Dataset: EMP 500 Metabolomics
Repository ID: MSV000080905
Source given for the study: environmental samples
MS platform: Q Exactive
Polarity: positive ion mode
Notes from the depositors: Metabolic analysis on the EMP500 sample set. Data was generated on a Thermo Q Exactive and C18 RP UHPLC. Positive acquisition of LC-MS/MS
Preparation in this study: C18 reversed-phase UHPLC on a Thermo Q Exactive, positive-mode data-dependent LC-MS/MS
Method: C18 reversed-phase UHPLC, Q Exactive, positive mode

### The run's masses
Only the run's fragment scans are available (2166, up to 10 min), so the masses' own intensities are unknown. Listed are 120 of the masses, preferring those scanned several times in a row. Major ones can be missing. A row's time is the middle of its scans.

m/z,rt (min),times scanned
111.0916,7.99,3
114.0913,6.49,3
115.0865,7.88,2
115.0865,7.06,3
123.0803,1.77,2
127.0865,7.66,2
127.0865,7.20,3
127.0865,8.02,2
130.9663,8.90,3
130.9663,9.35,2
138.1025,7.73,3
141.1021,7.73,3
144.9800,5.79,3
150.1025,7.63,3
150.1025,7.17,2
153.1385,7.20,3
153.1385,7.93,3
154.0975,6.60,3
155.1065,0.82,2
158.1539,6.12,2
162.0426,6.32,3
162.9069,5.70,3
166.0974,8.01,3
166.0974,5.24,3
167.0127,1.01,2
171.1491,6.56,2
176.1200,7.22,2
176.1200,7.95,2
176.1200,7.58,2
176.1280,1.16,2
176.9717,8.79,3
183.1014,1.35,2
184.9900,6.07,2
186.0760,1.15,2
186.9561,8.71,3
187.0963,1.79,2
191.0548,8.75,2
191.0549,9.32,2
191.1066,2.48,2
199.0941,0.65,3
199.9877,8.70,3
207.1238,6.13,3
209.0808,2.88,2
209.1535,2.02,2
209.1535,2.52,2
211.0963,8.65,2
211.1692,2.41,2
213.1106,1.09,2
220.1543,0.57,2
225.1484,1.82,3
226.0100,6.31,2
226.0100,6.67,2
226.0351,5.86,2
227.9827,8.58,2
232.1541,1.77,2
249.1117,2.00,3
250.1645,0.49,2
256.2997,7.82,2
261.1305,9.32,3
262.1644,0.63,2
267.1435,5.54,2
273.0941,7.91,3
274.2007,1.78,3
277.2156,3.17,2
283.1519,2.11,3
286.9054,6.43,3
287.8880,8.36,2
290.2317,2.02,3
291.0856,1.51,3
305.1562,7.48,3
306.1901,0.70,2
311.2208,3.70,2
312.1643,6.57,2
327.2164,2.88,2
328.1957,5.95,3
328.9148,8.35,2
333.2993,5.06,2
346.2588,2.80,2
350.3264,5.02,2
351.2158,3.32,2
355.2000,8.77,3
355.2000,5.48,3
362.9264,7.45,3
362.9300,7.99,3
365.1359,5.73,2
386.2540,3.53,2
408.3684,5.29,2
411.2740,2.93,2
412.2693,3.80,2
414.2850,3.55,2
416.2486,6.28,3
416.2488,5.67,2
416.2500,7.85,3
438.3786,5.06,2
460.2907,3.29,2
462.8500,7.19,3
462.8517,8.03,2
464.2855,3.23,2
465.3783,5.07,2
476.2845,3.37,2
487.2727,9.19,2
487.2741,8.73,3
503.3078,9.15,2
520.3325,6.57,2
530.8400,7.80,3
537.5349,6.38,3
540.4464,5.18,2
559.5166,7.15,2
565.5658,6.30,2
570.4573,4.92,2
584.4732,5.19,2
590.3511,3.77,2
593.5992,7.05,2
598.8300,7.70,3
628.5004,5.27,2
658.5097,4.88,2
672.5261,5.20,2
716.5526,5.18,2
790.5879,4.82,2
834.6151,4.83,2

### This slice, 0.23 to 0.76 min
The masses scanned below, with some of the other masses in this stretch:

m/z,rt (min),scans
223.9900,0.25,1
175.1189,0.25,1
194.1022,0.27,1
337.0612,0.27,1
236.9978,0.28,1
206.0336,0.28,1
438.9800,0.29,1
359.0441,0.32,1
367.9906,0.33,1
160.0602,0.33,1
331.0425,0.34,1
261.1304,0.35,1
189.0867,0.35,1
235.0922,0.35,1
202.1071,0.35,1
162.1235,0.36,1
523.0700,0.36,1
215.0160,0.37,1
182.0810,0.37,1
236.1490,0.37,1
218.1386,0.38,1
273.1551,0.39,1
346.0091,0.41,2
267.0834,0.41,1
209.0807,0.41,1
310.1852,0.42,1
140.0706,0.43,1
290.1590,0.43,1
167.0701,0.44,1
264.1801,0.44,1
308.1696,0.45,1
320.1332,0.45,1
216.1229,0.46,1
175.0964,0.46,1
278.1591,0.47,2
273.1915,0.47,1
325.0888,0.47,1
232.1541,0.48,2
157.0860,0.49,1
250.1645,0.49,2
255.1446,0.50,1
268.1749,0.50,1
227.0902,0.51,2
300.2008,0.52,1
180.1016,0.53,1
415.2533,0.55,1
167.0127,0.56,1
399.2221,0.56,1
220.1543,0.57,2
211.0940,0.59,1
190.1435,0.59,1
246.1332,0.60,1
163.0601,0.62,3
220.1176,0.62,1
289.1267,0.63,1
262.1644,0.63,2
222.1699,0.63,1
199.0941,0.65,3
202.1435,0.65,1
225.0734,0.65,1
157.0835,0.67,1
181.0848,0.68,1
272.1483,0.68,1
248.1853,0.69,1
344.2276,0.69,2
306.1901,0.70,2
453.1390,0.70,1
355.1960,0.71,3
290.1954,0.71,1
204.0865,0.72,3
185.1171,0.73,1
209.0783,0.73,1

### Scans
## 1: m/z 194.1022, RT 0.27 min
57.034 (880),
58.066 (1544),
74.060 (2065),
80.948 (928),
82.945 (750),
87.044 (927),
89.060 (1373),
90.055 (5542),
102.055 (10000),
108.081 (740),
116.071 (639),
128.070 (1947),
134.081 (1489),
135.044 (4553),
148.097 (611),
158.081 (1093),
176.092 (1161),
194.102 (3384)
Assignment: [M+H]+ of C7H15NO5; a weak lead is CC(NCC(O)C(O)CO)C(=O)O or something close to it. Confidence 0.56. Class: Carboxylic acids and derivatives.
Possible structures for C7H15NO5 [M+H]+ (probability):
- CC(NCC(O)C(O)CO)C(=O)O: 49%
- other: 51%
Peak assignments:
- 57.034 C3H5O+ (C4H11NO4 lost)
- 58.066 C3H8N+ (C4H8O5 lost)
- 74.060 C3H8NO+ (C4H8O4 lost)
- 87.044 C4H7O2+ (C3H9NO3 lost)
- 89.060 C4H9O2+ (C3H7NO3 lost)
- 90.055 C3H8NO2+ (C4H8O3 lost)
- 102.055 C4H8NO2+ (C3H8O3 lost)
- 116.071 C5H10NO2+ (C2H6O3 lost)
- 128.070 C6H10NO2+
- 134.081 C5H12NO3+ (C2H4O2 lost)
- 148.097 C6H14NO3+ (CH2O2 lost)
- 158.081 C7H12NO3+ (2 H2O lost)
- 176.092 C7H14NO4+ (H2O lost)
- 194.102 C7H16NO5+ (precursor)

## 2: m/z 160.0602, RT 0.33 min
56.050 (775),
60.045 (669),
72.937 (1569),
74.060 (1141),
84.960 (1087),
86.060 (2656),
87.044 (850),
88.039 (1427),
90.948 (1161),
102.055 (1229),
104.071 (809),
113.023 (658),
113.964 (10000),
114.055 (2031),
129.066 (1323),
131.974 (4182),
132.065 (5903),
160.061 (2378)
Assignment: Tentative composition C6H10NO4+. May be an in-source fragment.

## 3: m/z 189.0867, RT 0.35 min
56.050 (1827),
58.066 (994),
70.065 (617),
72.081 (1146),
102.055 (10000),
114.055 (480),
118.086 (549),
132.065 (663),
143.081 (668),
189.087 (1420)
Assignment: Ion formula C7H13N2O4+; adduct and structure open. Confidence 1.00. Class: Carboxylic acids and derivatives. May be an in-source fragment.
Peak assignments:
- 56.050 C3H6N+ (C4H7NO4 lost)
- 58.066 C3H8N+ (C4H5NO4 lost)
- 70.065 C4H8N+ (C3H5NO4 lost)
- 72.081 C4H10N+ (C3H3NO4 lost)
- 102.055 C4H8NO2+ (C3H5NO2 lost)
- 114.055 C5H8NO2+ (C2H5NO2 lost)
- 118.086 C5H12NO2+ (C2HNO2 lost)
- 132.065 C5H10NO3+ (C2H3NO lost)
- 143.081 C6H11N2O2+ (CH2O2 lost)
- 189.087 C7H13N2O4+ (precursor)

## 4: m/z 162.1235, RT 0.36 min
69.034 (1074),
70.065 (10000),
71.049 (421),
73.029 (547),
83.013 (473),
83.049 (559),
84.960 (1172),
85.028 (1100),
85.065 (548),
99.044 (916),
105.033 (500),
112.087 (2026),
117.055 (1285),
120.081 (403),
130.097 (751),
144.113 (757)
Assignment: Likely formula C6H15N3O2 ([M+H]+, ion C6H16N3O2+). Confidence 0.92.
Peak assignments:
- 69.034 C4H5O+
- 70.065 C4H8N+ (C2H8N2O2 lost)
- 71.049 C4H7O+ (C2H9N3O lost)
- 73.029 C3H5O2+ (C3H11N3 lost)
- 83.013 C4H3O2+
- 83.049 C5H7O+
- 85.028 C4H5O2+
- 85.065 C5H9O+ (CH7N3O lost)
- 112.087 C5H10N3+
- 130.097 C5H12N3O+ (CH4O lost)
- 144.113 C6H14N3O+ (H2O lost)

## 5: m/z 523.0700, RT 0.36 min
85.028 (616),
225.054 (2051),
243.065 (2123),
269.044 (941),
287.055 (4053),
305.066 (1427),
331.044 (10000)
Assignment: Candidate ion formulas, none certain: C22H19O15+, score 0.67. If C22H19O15+: fragments: 331.044 C16H11O8+, 305.066 C15H13O7+, 287.055 C15H11O6+, 269.044 C15H9O5+, 243.065 C14H11O4+, 225.054 C14H9O3+, 85.028 C4H5O2+. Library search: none.

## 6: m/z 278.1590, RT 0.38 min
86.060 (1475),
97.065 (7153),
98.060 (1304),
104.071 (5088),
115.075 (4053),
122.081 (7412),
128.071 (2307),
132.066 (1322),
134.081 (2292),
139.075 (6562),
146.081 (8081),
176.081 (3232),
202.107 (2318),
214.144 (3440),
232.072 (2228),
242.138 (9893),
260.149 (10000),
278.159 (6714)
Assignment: Likely formula C12H23NO6 ([M+H]+, ion C12H24NO6+). Confidence 0.79.
Possible structures for C12H23NO6 [M+H]+ (probability):
- O=C(O)CCCCCN1CC(O)C(O)C(O)C1CO: 48%
- other: 52%
Peak assignments:
- 86.060 C4H8NO+ (C8H16O5 lost)
- 97.065 C6H9O+ (C6H15NO5 lost)
- 98.060 C5H8NO+ (C7H16O5 lost)
- 104.071 C4H10NO2+ (C8H14O4 lost)
- 115.075 C6H11O2+ (C6H13NO4 lost)
- 122.081 C4H12NO3+ (C8H12O3 lost)
- 128.071 C6H10NO2+ (C6H14O4 lost)
- 132.066 C5H10NO3+ (C7H14O3 lost)
- 134.081 C5H12NO3+ (C7H12O3 lost)
- 139.075 C8H11O2+
- 146.081 C6H12NO3+ (C6H12O3 lost)
- 202.107 C9H16NO4+ (C3H8O2 lost)
- 214.144 C11H20NO3+ (CH2O2 + H2O lost)
- 242.138 C12H20NO4+ (2 H2O lost)
- 260.149 C12H22NO5+ (H2O lost)
- 278.159 C12H24NO6+ (precursor)

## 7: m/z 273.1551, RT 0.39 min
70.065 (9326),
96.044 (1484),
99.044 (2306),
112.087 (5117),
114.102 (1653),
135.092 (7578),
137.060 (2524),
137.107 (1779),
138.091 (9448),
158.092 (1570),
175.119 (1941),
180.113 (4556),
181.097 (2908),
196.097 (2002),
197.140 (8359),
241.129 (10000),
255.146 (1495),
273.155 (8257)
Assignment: Likely formula C11H20N4O4 ([M+H]+, ion C11H21N4O4+). Confidence 0.79. Class: Carboxylic acids and derivatives.
Peak assignments:
- 70.065 C4H8N+
- 96.044 C5H6NO+ (C6H15N3O3 lost)
- 99.044 C5H7O2+ (C6H14N4O2 lost)
- 112.087 C5H10N3+ (C6H11NO4 lost)
- 114.102 C5H12N3+ (C6H9NO4 lost)
- 135.092 C8H11N2+ (C3H10N2O4 lost)
- 137.060 C8H9O2+ (C3H12N4O2 lost)
- 137.107 C8H13N2+ (C3H8N2O4 lost)
- 138.091 C8H12NO+ (C3H9N3O3 lost)
- 158.092 C6H12N3O2+ (C5H9NO2 lost)
- 175.119 C6H15N4O2+ (C5H6O2 lost)
- 180.113 C9H14N3O+ (C2H7NO3 lost)
- 181.097 C9H13N2O2+ (C2H8N2O2 lost)
- 196.097 C10H14NO3+ (CH7N3O lost)
- 197.140 C9H17N4O+ (C2H4O3 lost)
- 241.129 C10H17N4O3+ (CH4O lost)
- 255.146 C11H19N4O3+ (H2O lost)
- 273.155 C11H21N4O4+ (precursor)

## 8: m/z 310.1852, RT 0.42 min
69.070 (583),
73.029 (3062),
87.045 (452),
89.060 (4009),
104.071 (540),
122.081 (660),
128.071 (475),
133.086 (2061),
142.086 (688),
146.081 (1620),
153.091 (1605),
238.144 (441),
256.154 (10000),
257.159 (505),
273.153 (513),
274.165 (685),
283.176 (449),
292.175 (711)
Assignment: Tentative composition C13H28NO7+. Confidence 0.58.
Peak assignments:
- 69.070 C5H9+
- 73.029 C3H5O2+
- 87.045 C4H7O2+
- 89.060 C4H9O2+
- 104.071 C4H10NO2+
- 122.081 C4H12NO3+ (C9H16O4 lost)
- 128.071 C6H10NO2+
- 133.086 C6H13O3+ (C7H15NO4 lost)
- 142.086 C7H12NO2+
- 146.081 C6H12NO3+ (C7H16O4 lost)
- 153.091 C9H13O2+
- 238.144 C13H20NO3+
- 256.154 C13H22NO4+ (3 H2O lost)
- 274.165 C13H24NO5+ (2 H2O lost)
- 283.176 C12H27O7+ (HCN lost)
- 292.175 C13H26NO6+ (H2O lost)

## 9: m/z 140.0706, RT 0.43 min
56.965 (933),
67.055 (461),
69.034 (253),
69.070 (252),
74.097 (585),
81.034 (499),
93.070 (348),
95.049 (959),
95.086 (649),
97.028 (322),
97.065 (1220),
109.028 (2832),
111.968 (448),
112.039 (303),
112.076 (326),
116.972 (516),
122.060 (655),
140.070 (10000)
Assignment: Ion formula C7H10NO2+; adduct and structure open. Confidence 0.99.
Possible structures for C7H9NO2 [M+H]+ (probability):
- Rolziracetam, O=C1CCC2CCC(=O)N12: 8%
- 2-(methylamino)benzene-1,4-diol, CNc1cc(O)ccc1O: 4%
- other: 88%
Peak assignments:
- 67.055 C5H7+ (C2H3NO2 lost)
- 69.034 C4H5O+ (C3H5NO lost)
- 69.070 C5H9+ (C2HNO2 lost)
- 81.034 C5H5O+ (C2H5NO lost)
- 95.049 C6H7O+ (CH3NO lost)
- 97.028 C5H5O2+ (C2H5N lost)
- 97.065 C6H9O+ (HNCO lost)
- 109.028 C6H5O2+ (CH5N lost)
- 112.039 C5H6NO2+ (C2H4 lost)
- 112.076 C6H10NO+ (CO lost)
- 122.060 C7H8NO+ (H2O lost)
- 140.070 C7H10NO2+ (precursor)

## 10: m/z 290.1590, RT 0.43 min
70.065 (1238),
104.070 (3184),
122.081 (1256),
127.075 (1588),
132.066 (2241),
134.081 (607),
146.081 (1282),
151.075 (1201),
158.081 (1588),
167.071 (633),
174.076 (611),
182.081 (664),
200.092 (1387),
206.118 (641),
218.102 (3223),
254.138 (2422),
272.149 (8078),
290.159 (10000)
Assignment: Tentative composition C13H24NO6+. Confidence 0.69.
Peak assignments:
- 70.065 C4H8N+
- 104.070 C4H10NO2+ (C9H14O4 lost)
- 122.081 C4H12NO3+ (C9H12O3 lost)
- 127.075 C7H11O2+ (C6H13NO4 lost)
- 132.066 C5H10NO3+ (C8H14O3 lost)
- 134.081 C5H12NO3+ (C8H12O3 lost)
- 146.081 C6H12NO3+ (C7H12O3 lost)
- 151.075 C9H11O2+
- 158.081 C7H12NO3+ (C6H12O3 lost)
- 174.076 C7H12NO4+ (C6H12O2 lost)
- 200.092 C9H14NO4+ (C4H10O2 lost)
- 206.118 C12H16NO2+
- 218.102 C9H16NO5+ (C4H8O lost)
- 254.138 C13H20NO4+ (2 H2O lost)
- 272.149 C13H22NO5+ (H2O lost)
- 290.159 C13H24NO6+ (precursor)

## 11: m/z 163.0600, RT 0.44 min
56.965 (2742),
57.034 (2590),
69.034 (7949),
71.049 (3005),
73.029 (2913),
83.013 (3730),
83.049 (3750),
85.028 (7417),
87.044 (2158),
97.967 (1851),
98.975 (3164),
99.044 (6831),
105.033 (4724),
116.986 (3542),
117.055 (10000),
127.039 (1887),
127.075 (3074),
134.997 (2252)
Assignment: Ion formula C6H11O5+; adduct and structure open. Confidence 1.00.
Peak assignments:
- 57.034 C3H5O+ (C3H6O4 lost)
- 69.034 C4H5O+ (C2H6O4 lost)
- 71.049 C4H7O+ (C2H4O4 lost)
- 73.029 C3H5O2+ (C3H6O3 lost)
- 83.013 C4H3O2+
- 83.049 C5H7O+ (CH4O4 lost)
- 85.028 C4H5O2+ (C2H6O3 lost)
- 87.044 C4H7O2+ (C2H4O3 lost)
- 99.044 C5H7O2+ (CH2O2 + H2O lost)
- 117.055 C5H9O3+ (CH2O2 lost)
- 127.039 C6H7O3+ (2 H2O lost)

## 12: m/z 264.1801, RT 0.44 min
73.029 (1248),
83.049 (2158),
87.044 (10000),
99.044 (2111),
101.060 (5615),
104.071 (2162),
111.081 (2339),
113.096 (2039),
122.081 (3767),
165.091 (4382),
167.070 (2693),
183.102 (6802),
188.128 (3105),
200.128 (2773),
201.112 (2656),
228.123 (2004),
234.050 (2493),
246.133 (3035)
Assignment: Tentative composition C12H26NO5+. Confidence 0.60.
Peak assignments:
- 73.029 C3H5O2+ (C9H21NO3 lost)
- 83.049 C5H7O+
- 87.044 C4H7O2+ (C8H19NO3 lost)
- 99.044 C5H7O2+
- 101.060 C5H9O2+ (C7H17NO3 lost)
- 104.071 C4H10NO2+ (C8H16O3 lost)
- 111.081 C7H11O+
- 113.096 C7H13O+ (C5H13NO4 lost)
- 122.081 C4H12NO3+ (C8H14O2 lost)
- 165.091 C10H13O2+
- 183.102 C10H15O3+
- 188.128 C9H18NO3+ (C3H8O2 lost)
- 200.128 C10H18NO3+
- 201.112 C10H17O4+

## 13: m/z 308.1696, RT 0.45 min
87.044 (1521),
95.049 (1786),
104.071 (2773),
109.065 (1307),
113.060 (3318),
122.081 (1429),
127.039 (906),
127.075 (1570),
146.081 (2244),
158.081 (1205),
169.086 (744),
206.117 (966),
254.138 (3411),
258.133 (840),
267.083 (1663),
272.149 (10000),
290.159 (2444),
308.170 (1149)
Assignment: Tentative composition C13H26NO7+. Confidence 0.87.
Peak assignments:
- 87.044 C4H7O2+
- 95.049 C6H7O+
- 104.071 C4H10NO2+
- 109.065 C7H9O+
- 113.060 C6H9O2+ (C7H17NO5 lost)
- 122.081 C4H12NO3+ (C9H14O4 lost)
- 127.039 C6H7O3+
- 127.075 C7H11O2+ (C6H15NO5 lost)
- 146.081 C6H12NO3+ (C7H14O4 lost)
- 158.081 C7H12NO3+ (C6H14O4 lost)
- 169.086 C9H13O3+
- 206.117 C12H16NO2+
- 254.138 C13H20NO4+ (3 H2O lost)
- 258.133 C12H20NO5+
- 272.149 C13H22NO5+ (2 H2O lost)
- 290.159 C13H24NO6+ (H2O lost)
- 308.170 C13H26NO7+ (precursor)

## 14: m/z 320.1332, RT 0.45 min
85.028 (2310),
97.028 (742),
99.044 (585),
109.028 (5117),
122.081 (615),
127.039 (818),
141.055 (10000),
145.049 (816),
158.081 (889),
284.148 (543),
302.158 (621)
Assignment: Likely formula C13H18O8 ([M+NH4]+, ion C13H22NO8+). Confidence 0.98. Class: Organooxygen compounds.
Possible structures for C13H18O8 [M+NH4]+ (probability):
- Methoxybenzenediol + O-Hex, COc1cc(O)ccc1OC1OC(CO)C(O)C(O)C1O: 26%
- COc1cc(O)cc(OC2OC(CO)C(O)C(O)C2O)c1: 13%
- Tachioside, COc1cc(OC2OC(CO)C(O)C(O)C2O)ccc1O: 12%
- COc1ccc(O)c(OC2OC(CO)C(O)C(O)C2O)c1: 7%
- COc1c(O)cccc1OC1OC(CO)C(O)C(O)C1O: 6%
- other: 36%
Peak assignments:
- 85.028 C4H5O2+
- 97.028 C5H5O2+
- 99.044 C5H7O2+
- 109.028 C6H5O2+
- 127.039 C6H7O3+ (C7H15NO5 lost)
- 141.055 C7H9O3+ (C6H13NO5 lost)
- 145.049 C6H9O4+ (C7H13NO4 lost)
- 158.081 C7H12NO3+ (C6H10O5 lost)

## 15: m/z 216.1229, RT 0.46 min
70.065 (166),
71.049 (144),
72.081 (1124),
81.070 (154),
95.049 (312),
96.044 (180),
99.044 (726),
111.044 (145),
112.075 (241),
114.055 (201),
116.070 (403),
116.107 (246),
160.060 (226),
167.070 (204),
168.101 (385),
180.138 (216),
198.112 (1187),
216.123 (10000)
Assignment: Likely formula C10H17NO4 ([M+H]+, ion C10H18NO4+). Confidence 0.91.
Possible structures for C10H17NO4 [M+H]+ (probability):
- 3-methyl-2-(4-oxopentanoylamino)butanoic acid, CC(=O)CCC(=O)NC(C(=O)O)C(C)C: 26%
- other: 74%
Peak assignments:
- 70.065 C4H8N+ (C6H10O4 lost)
- 71.049 C4H7O+ (C6H11NO3 lost)
- 72.081 C4H10N+ (C6H8O4 lost)
- 81.070 C6H9+ (C4H9NO4 lost)
- 95.049 C6H7O+ (C4H11NO3 lost)
- 96.044 C5H6NO+ (C5H12O3 lost)
- 99.044 C5H7O2+ (C5H11NO2 lost)
- 111.044 C6H7O2+ (C4H11NO2 lost)
- 112.075 C6H10NO+ (C4H8O3 lost)
- 114.055 C5H8NO2+ (C5H10O2 lost)
- 116.070 C5H10NO2+ (C5H8O2 lost)
- 116.107 C6H14NO+ (C4H4O3 lost)
- 160.060 C6H10NO4+ (C4H8 lost)
- 167.070 C9H11O3+
- 168.101 C9H14NO2+ (CH4O2 lost)
- 198.112 C10H16NO3+ (H2O lost)
- 216.123 C10H18NO4+ (precursor)

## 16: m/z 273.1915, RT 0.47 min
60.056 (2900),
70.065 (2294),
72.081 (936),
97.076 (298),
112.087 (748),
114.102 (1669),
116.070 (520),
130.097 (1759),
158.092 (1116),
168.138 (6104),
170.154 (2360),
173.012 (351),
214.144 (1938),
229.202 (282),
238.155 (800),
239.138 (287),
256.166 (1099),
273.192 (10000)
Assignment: Likely formula C12H24N4O3 ([M+H]+, ion C12H25N4O3+). Confidence 0.96. Class: Carboxylic acids and derivatives.
Peak assignments:
- 70.065 C4H8N+
- 72.081 C4H10N+
- 97.076 C5H9N2+ (C7H16N2O3 lost)
- 112.087 C5H10N3+ (C7H15NO3 lost)
- 114.102 C5H12N3+ (C7H13NO3 lost)
- 116.070 C5H10NO2+ (C7H15N3O lost)
- 130.097 C5H12N3O+ (C7H13NO2 lost)
- 158.092 C6H12N3O2+ (C6H13NO lost)
- 168.138 C10H18NO+ (C2H7N3O2 lost)
- 170.154 C10H20NO+ (C2H5N3O2 lost)
- 214.144 C11H20NO3+ (CH5N3 lost)
- 229.202 C11H25N4O+ (CO2 lost)
- 238.155 C12H20N3O2+ (H2O + NH3 lost)
- 256.166 C12H22N3O3+ (NH3 lost)
- 273.192 C12H25N4O3+ (precursor)

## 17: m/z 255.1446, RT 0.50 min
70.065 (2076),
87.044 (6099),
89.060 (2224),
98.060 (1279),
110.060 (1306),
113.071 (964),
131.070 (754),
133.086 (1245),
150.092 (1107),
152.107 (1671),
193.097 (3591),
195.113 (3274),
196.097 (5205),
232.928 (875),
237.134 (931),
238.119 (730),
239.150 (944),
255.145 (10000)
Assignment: Likely formula C11H18N4O3 ([M+H]+, ion C11H19N4O3+). Confidence 0.75. Class: Carboxylic acids and derivatives.
Peak assignments:
- 70.065 C4H8N+ (C7H11N3O3 lost)
- 87.044 C4H7O2+ (C7H12N4O lost)
- 98.060 C5H8NO+ (C6H11N3O2 lost)
- 110.060 C6H8NO+ (C5H11N3O2 lost)
- 113.071 C5H9N2O+ (C6H10N2O2 lost)
- 131.070 C6H11O3+ (C5H8N4 lost)
- 150.092 C9H12NO+ (C2H7N3O2 lost)
- 152.107 C9H14NO+ (C2H5N3O2 lost)
- 193.097 C10H13N2O2+ (CH6N2O lost)
- 195.113 C10H15N2O2+ (CH4N2O lost)
- 196.097 C10H14NO3+ (CH5N3 lost)
- 237.134 C11H17N4O2+ (H2O lost)
- 238.119 C11H16N3O3+ (NH3 lost)
- 255.145 C11H19N4O3+ (precursor)

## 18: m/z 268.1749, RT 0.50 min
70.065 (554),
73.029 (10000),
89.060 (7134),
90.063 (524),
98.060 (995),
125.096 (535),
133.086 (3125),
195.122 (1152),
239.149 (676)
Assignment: Likely formula C11H22O6 ([M+NH4]+, ion C11H26NO6+). Confidence 0.96.
Possible structures for C11H22O6 [M+NH4]+ (probability):
- CCOCCOCCOCCOCCOC=O (in silico): 10%
- 3-[2-[2-[2-(2-hydroxyethoxy)ethoxy]ethoxy]ethoxy]propanal, O=CCCOCCOCCOCCOCCO: 9%
- 2-[2-[2-[2-(oxiran-2-ylmethoxy)ethoxy]ethoxy]ethoxy]ethanol, OCCOCCOCCOCCOCC1CO1: 4%
- other: 77%
Peak assignments:
- 73.029 C3H5O2+
- 89.060 C4H9O2+ (C7H17NO4 lost)
- 125.096 C8H13O+
- 133.086 C6H13O3+ (C5H13NO3 lost)
- 195.122 C8H19O5+ (C3H7NO lost)
- 239.149 C10H23O6+ (CH3N lost)

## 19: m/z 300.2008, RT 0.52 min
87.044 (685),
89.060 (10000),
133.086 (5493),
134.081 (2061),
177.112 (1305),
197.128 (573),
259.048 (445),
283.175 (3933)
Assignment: Ion formula C12H30NO7+; adduct and structure open. Confidence 1.00. Class: Organooxygen compounds.
Peak assignments:
- 87.044 C4H7O2+
- 89.060 C4H9O2+
- 133.086 C6H13O3+
- 283.175 C12H27O7+ (NH3 lost)

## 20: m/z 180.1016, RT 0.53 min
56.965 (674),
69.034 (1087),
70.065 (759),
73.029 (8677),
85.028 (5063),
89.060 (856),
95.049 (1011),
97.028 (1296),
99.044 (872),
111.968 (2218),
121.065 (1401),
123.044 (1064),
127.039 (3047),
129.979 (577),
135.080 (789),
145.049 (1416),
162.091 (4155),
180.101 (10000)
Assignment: Formula only (level 4): C10H13NO2, [M+H]+.
Peak assignments:
- 69.034 C4H5O+ (C6H9NO lost)
- 70.065 C4H8N+ (C6H6O2 lost)
- 73.029 C3H5O2+ (C7H9N lost)
- 85.028 C4H5O2+ (C6H9N lost)
- 95.049 C6H7O+ (C4H7NO lost)
- 97.028 C5H5O2+ (C5H9N lost)
- 99.044 C5H7O2+ (C5H7N lost)
- 121.065 C8H9O+ (C2H5NO lost)
- 123.044 C7H7O2+ (C3H7N lost)
- 135.080 C9H11O+ (CH3NO lost)
- 162.091 C10H12NO+ (H2O lost)
- 180.101 C10H14NO2+ (precursor)

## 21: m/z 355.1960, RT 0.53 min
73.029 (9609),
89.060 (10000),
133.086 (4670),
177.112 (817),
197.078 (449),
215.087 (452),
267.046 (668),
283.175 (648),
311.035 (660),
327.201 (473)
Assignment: Likely formula C15H30O9 ([M+H]+, ion C15H31O9+). Confidence 0.98. Class: Carboxylic acids and derivatives.
Possible structures for C15H30O9 [M+H]+ (probability):
- O=COCCOCCOCCOCCOCCOCCOCCO (in silico): 22%
- other: 78%
Peak assignments:
- 73.029 C3H5O2+
- 89.060 C4H9O2+
- 133.086 C6H13O3+
- 177.112 C8H17O4+ (C7H14O5 lost)
- 283.175 C12H27O7+ (C3H4O2 lost)
- 327.201 C14H31O8+ (CO lost)

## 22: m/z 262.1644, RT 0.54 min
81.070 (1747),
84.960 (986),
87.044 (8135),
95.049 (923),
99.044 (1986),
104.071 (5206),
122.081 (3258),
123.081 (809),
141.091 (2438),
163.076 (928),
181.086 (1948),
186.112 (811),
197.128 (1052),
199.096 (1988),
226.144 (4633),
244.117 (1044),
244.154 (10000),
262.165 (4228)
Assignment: Likely formula C12H23NO5 ([M+H]+, ion C12H24NO5+). Confidence 0.72.
Possible structures for C12H23NO5 [M+H]+ (probability):
- O=C(CCC1CCCCO1)NC(CO)(CO)CO: 15%
- other: 85%
Peak assignments:
- 81.070 C6H9+ (C6H15NO5 lost)
- 87.044 C4H7O2+ (C8H17NO3 lost)
- 95.049 C6H7O+
- 99.044 C5H7O2+ (C7H17NO3 lost)
- 104.071 C4H10NO2+ (C8H14O3 lost)
- 122.081 C4H12NO3+ (C8H12O2 lost)
- 123.081 C8H11O+
- 141.091 C8H13O2+ (C4H11NO3 lost)
- 163.076 C10H11O2+
- 181.086 C10H13O3+
- 186.112 C9H16NO3+ (C3H8O2 lost)
- 199.096 C10H15O4+
- 226.144 C12H20NO3+ (2 H2O lost)
- 244.154 C12H22NO4+ (H2O lost)
- 262.165 C12H24NO5+ (precursor)

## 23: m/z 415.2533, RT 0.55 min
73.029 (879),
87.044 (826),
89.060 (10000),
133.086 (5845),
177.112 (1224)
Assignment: [M+H]+ of C18H38O10. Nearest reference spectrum Nonaethylene glycol, OCCOCCOCCOCCOCCOCCOCCOCCOCCO; the fit is partial, so an isomer is as likely. (Organic oxygen compounds > Organooxygen compounds).
Peak assignments:
- 87.044 C4H7O2+
- 89.060 C4H9O2+
- 133.086 C6H13O3+
- 177.112 C8H17O4+

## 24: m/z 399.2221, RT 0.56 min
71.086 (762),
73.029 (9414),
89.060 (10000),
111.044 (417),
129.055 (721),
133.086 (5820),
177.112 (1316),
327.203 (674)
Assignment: Likely formula C17H34O10 ([M+H]+, ion C17H35O10+). Confidence 0.93.
Possible structures for C17H34O10 [M+H]+ (probability):
- O=COCCOCCOCCOCCOCCOCCOCCOCCO (in silico): 17%
- O=C(O)CCOCCOCCOCCOCCOCCOCCOCCO: 15%
- other: 68%
Peak assignments:
- 71.086 C5H11+
- 73.029 C3H5O2+
- 89.060 C4H9O2+
- 111.044 C6H7O2+
- 129.055 C6H9O3+
- 133.086 C6H13O3+
- 177.112 C8H17O4+
- 327.203 C14H31O8+ (C3H4O2 lost)

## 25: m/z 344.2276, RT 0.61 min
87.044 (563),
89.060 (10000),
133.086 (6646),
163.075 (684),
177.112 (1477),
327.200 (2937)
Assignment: C14H30O8, seen as [M+NH4]+; assigned to heptaethylene glycol, OCCOCCOCCOCCOCCOCCOCCO. Confidence 0.95. Class: Organooxygen compounds.
Possible structures for C14H30O8 [M+NH4]+ (probability):
- heptaethylene glycol, OCCOCCOCCOCCOCCOCCOCCO: 95%
- other: 5%
Peak assignments:
- 87.044 C4H7O2+
- 89.060 C4H9O2+ from *CCOCCO
- 133.086 C6H13O3+ from *CCOCCOCCO
- 163.075 C10H11O2+
- 177.112 C8H17O4+ from *CCOCCOCCOCCO
- 327.200 C14H31O8+ (NH3 lost)

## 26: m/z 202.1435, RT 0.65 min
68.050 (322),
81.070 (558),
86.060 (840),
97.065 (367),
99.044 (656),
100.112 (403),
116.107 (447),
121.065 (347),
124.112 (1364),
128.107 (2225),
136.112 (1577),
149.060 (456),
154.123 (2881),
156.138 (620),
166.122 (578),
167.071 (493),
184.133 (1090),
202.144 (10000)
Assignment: Ion formula C10H20NO3+; adduct and structure open. Confidence 0.98.
Peak assignments:
- 68.050 C4H6N+ (C6H14O3 lost)
- 81.070 C6H9+ (C4H11NO3 lost)
- 86.060 C4H8NO+ (C6H12O2 lost)
- 97.065 C6H9O+ (C4H11NO2 lost)
- 99.044 C5H7O2+ (C5H13NO lost)
- 100.112 C6H14N+ (C4H6O3 lost)
- 116.107 C6H14NO+ (C4H6O2 lost)
- 121.065 C8H9O+
- 124.112 C8H14N+ (C2H6O3 lost)
- 128.107 C7H14NO+ (C3H6O2 lost)
- 136.112 C9H14N+
- 154.123 C9H16NO+ (CH4O2 lost)
- 156.138 C9H18NO+ (CH2O2 lost)
- 166.122 C10H16NO+ (2 H2O lost)
- 184.133 C10H18NO2+ (H2O lost)
- 202.144 C10H20NO3+ (precursor)

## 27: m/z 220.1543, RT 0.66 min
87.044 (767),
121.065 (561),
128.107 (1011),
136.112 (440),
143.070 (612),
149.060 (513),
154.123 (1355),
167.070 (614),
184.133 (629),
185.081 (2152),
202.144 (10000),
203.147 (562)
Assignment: Likely formula C10H21NO4 ([M+H]+, ion C10H22NO4+). Confidence 0.98.
Possible structures for C10H21NO4 [M+H]+ (probability):
- Miglustat, CCCCN1CC(O)C(O)C(O)C1CO: 12%
- other: 88%
Peak assignments:
- 87.044 C4H7O2+ (C6H15NO2 lost)
- 121.065 C8H9O+
- 128.107 C7H14NO+ (C3H8O3 lost)
- 136.112 C9H14N+
- 143.070 C7H11O3+
- 154.123 C9H16NO+
- 184.133 C10H18NO2+ (2 H2O lost)
- 202.144 C10H20NO3+ (H2O lost)

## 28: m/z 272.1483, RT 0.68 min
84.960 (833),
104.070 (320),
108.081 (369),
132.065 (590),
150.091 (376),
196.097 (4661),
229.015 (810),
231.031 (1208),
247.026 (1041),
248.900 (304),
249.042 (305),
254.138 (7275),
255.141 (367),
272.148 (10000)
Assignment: Precursor loses H2O to 254.138. Candidate ion formulas, none certain: C13H22NO5+, score 0.92. The first would be C13H21NO5 as [M+H]+. If C13H22NO5+: assigned product ions: 254.138 C13H20NO4+, 196.097 C10H14NO3+, 150.091 C9H12NO+, 132.065 C5H10NO3+, 108.081 C7H10N+, 104.070 C4H10NO2+. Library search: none.

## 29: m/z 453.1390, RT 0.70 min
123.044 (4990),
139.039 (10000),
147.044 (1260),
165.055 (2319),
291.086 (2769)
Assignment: [M+H]+ of C21H24O11; a weak lead is Catechin 7-O-glucopyranoside, OCC1OC(Oc2cc(O)c3c(c2)OC(c2ccc(O)c(O)c2)C(O)C3)C(O)C(O)C1O or something close to it. Confidence 0.50. Class: Flavonoids.
Peak assignments:
- 123.044 C7H7O2+
- 139.039 C7H7O3+
- 147.044 C9H7O2+
- 165.055 C9H9O3+
- 291.086 C15H15O6+ (C6H10O5 lost)

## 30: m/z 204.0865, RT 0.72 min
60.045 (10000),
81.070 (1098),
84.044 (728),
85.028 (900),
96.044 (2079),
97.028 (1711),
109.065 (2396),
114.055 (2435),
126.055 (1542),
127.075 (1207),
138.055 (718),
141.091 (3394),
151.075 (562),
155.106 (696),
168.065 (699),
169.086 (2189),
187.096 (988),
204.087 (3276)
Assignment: Ion formula C8H14NO5+; adduct and structure open. Confidence 1.00.
Peak assignments:
- 60.045 C2H6NO+ (C6H8O4 lost)
- 81.070 C6H9+ (C2H5NO5 lost)
- 84.044 C4H6NO+ (C4H8O4 lost)
- 85.028 C4H5O2+ (C4H9NO3 lost)
- 96.044 C5H6NO+ (C3H8O4 lost)
- 97.028 C5H5O2+ (C3H9NO3 lost)
- 109.065 C7H9O+ (CH5NO4 lost)
- 114.055 C5H8NO2+ (C3H6O3 lost)
- 126.055 C6H8NO2+ (C2H6O3 lost)
- 127.075 C7H11O2+ (CH3NO3 lost)
- 138.055 C7H8NO2+
- 168.065 C8H10NO3+ (2 H2O lost)
- 204.087 C8H14NO5+ (precursor)

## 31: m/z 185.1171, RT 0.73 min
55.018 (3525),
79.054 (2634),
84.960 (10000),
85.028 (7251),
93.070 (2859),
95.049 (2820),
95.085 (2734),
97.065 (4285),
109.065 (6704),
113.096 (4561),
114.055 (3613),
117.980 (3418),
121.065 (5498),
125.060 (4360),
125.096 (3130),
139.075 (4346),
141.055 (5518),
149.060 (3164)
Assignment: Ion formula C10H17O3+; adduct and structure open. Confidence 0.98.
Peak assignments:
- 55.018 C3H3O+ (C7H14O2 lost)
- 79.054 C6H7+ (C4H10O3 lost)
- 85.028 C4H5O2+ (C6H12O lost)
- 93.070 C7H9+ (C3H8O3 lost)
- 95.049 C6H7O+ (C4H10O2 lost)
- 95.085 C7H11+ (C3H6O3 lost)
- 97.065 C6H9O+ (C4H8O2 lost)
- 109.065 C7H9O+ (C3H8O2 lost)
- 113.096 C7H13O+ (C3H4O2 lost)
- 121.065 C8H9O+
- 125.060 C7H9O2+ (C3H8O lost)
- 125.096 C8H13O+ (C2H4O2 lost)
- 139.075 C8H11O2+ (C2H6O lost)
- 141.055 C7H9O3+ (C3H8 lost)

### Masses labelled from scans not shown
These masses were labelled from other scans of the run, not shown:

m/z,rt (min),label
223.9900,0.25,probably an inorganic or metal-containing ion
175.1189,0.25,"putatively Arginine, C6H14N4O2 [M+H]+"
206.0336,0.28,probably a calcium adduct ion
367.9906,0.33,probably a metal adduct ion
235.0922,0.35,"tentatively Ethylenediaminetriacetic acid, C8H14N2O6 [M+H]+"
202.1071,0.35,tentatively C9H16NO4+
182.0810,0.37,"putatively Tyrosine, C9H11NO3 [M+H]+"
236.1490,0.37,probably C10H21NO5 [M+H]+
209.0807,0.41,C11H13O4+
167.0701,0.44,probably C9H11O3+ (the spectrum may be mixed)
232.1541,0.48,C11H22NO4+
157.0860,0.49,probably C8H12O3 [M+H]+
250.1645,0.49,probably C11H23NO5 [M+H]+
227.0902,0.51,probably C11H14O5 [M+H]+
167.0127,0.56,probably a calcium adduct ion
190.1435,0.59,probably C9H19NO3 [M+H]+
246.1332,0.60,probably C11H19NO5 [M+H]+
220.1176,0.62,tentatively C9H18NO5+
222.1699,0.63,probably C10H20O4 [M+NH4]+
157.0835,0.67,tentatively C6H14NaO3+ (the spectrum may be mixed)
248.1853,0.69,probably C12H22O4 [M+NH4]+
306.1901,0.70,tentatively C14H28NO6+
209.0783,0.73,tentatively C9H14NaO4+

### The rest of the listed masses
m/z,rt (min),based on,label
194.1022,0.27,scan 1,"tentatively CC(NCC(O)C(O)CO)C(=O)O or an isomer, C7H15NO5 [M+H]+"
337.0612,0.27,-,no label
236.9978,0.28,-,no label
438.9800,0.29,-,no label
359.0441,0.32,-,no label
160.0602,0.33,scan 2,tentatively C6H10NO4+
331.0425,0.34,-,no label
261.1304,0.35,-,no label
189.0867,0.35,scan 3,C7H13N2O4+
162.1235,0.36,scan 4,probably C6H15N3O2 [M+H]+
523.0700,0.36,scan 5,no label
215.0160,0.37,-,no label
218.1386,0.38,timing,probably [M+H-H2O]+ of the molecule that gives 236.1490 (C10H21NO5)
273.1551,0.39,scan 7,probably C11H20N4O4 [M+H]+
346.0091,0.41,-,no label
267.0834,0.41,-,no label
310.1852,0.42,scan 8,tentatively C13H28NO7+
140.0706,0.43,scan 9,C7H10NO2+
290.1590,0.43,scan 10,tentatively C13H24NO6+
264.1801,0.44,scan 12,tentatively C12H26NO5+
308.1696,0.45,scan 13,tentatively C13H26NO7+
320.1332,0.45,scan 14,probably C13H18O8 [M+NH4]+
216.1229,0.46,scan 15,probably C10H17NO4 [M+H]+
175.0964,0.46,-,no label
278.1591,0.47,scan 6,probably C12H23NO6 [M+H]+
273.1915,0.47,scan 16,probably C12H24N4O3 [M+H]+
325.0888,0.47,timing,probably [M+Na]+ of the molecule that gives 320.1332 (C13H18O8)
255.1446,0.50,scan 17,probably C11H18N4O3 [M+H]+
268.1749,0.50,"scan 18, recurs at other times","probably C11H22O6 [M+NH4]+ (perhaps background, or a peak's tail)"
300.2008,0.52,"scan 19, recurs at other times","C12H30NO7+ (perhaps background, or a peak's tail)"
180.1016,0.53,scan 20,probably C10H13NO2 [M+H]+
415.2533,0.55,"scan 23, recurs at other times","tentatively Nonaethylene glycol or an isomer, C18H38O10 [M+H]+, usually a lab contaminant (perhaps background, or a peak's tail)"
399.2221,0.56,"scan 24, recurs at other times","probably C17H34O10 [M+H]+ (perhaps background, or a peak's tail)"
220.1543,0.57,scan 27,probably C10H21NO4 [M+H]+
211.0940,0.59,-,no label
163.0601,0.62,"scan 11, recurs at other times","C6H11O5+ (perhaps background, or a peak's tail)"
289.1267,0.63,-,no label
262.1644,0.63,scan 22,probably C12H23NO5 [M+H]+
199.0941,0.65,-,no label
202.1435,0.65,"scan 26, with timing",probably [M+H-H2O]+ of the molecule that gives 220.1543 (C10H21NO4)
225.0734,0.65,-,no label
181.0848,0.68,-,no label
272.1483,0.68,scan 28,no label
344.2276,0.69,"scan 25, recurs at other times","heptaethylene glycol, C14H30O8 [M+NH4]+, usually a lab contaminant (perhaps background, or a peak's tail)"
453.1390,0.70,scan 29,"tentatively Catechin 7-O-glucopyranoside or an isomer, C21H24O11 [M+H]+"
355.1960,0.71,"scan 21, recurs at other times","probably C15H30O9 [M+H]+ (perhaps background, or a peak's tail)"
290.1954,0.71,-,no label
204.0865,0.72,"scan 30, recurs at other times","C8H14NO5+ (perhaps background, or a peak's tail)"
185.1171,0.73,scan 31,C10H17O3+

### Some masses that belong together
- At 0.37 min, 2 masses probably come from one molecule, C10H21NO5: 236.1490 [M+H]+ and 218.1386 [M+H-H2O]+.
- At 0.45 min, 2 masses probably come from one molecule, C13H18O8: 320.1332 [M+NH4]+ and 325.0888 [M+Na]+.
- At 0.57 min, 2 masses probably come from one molecule, C10H21NO4: 220.1543 [M+H]+ and 202.1435 [M+H-H2O]+.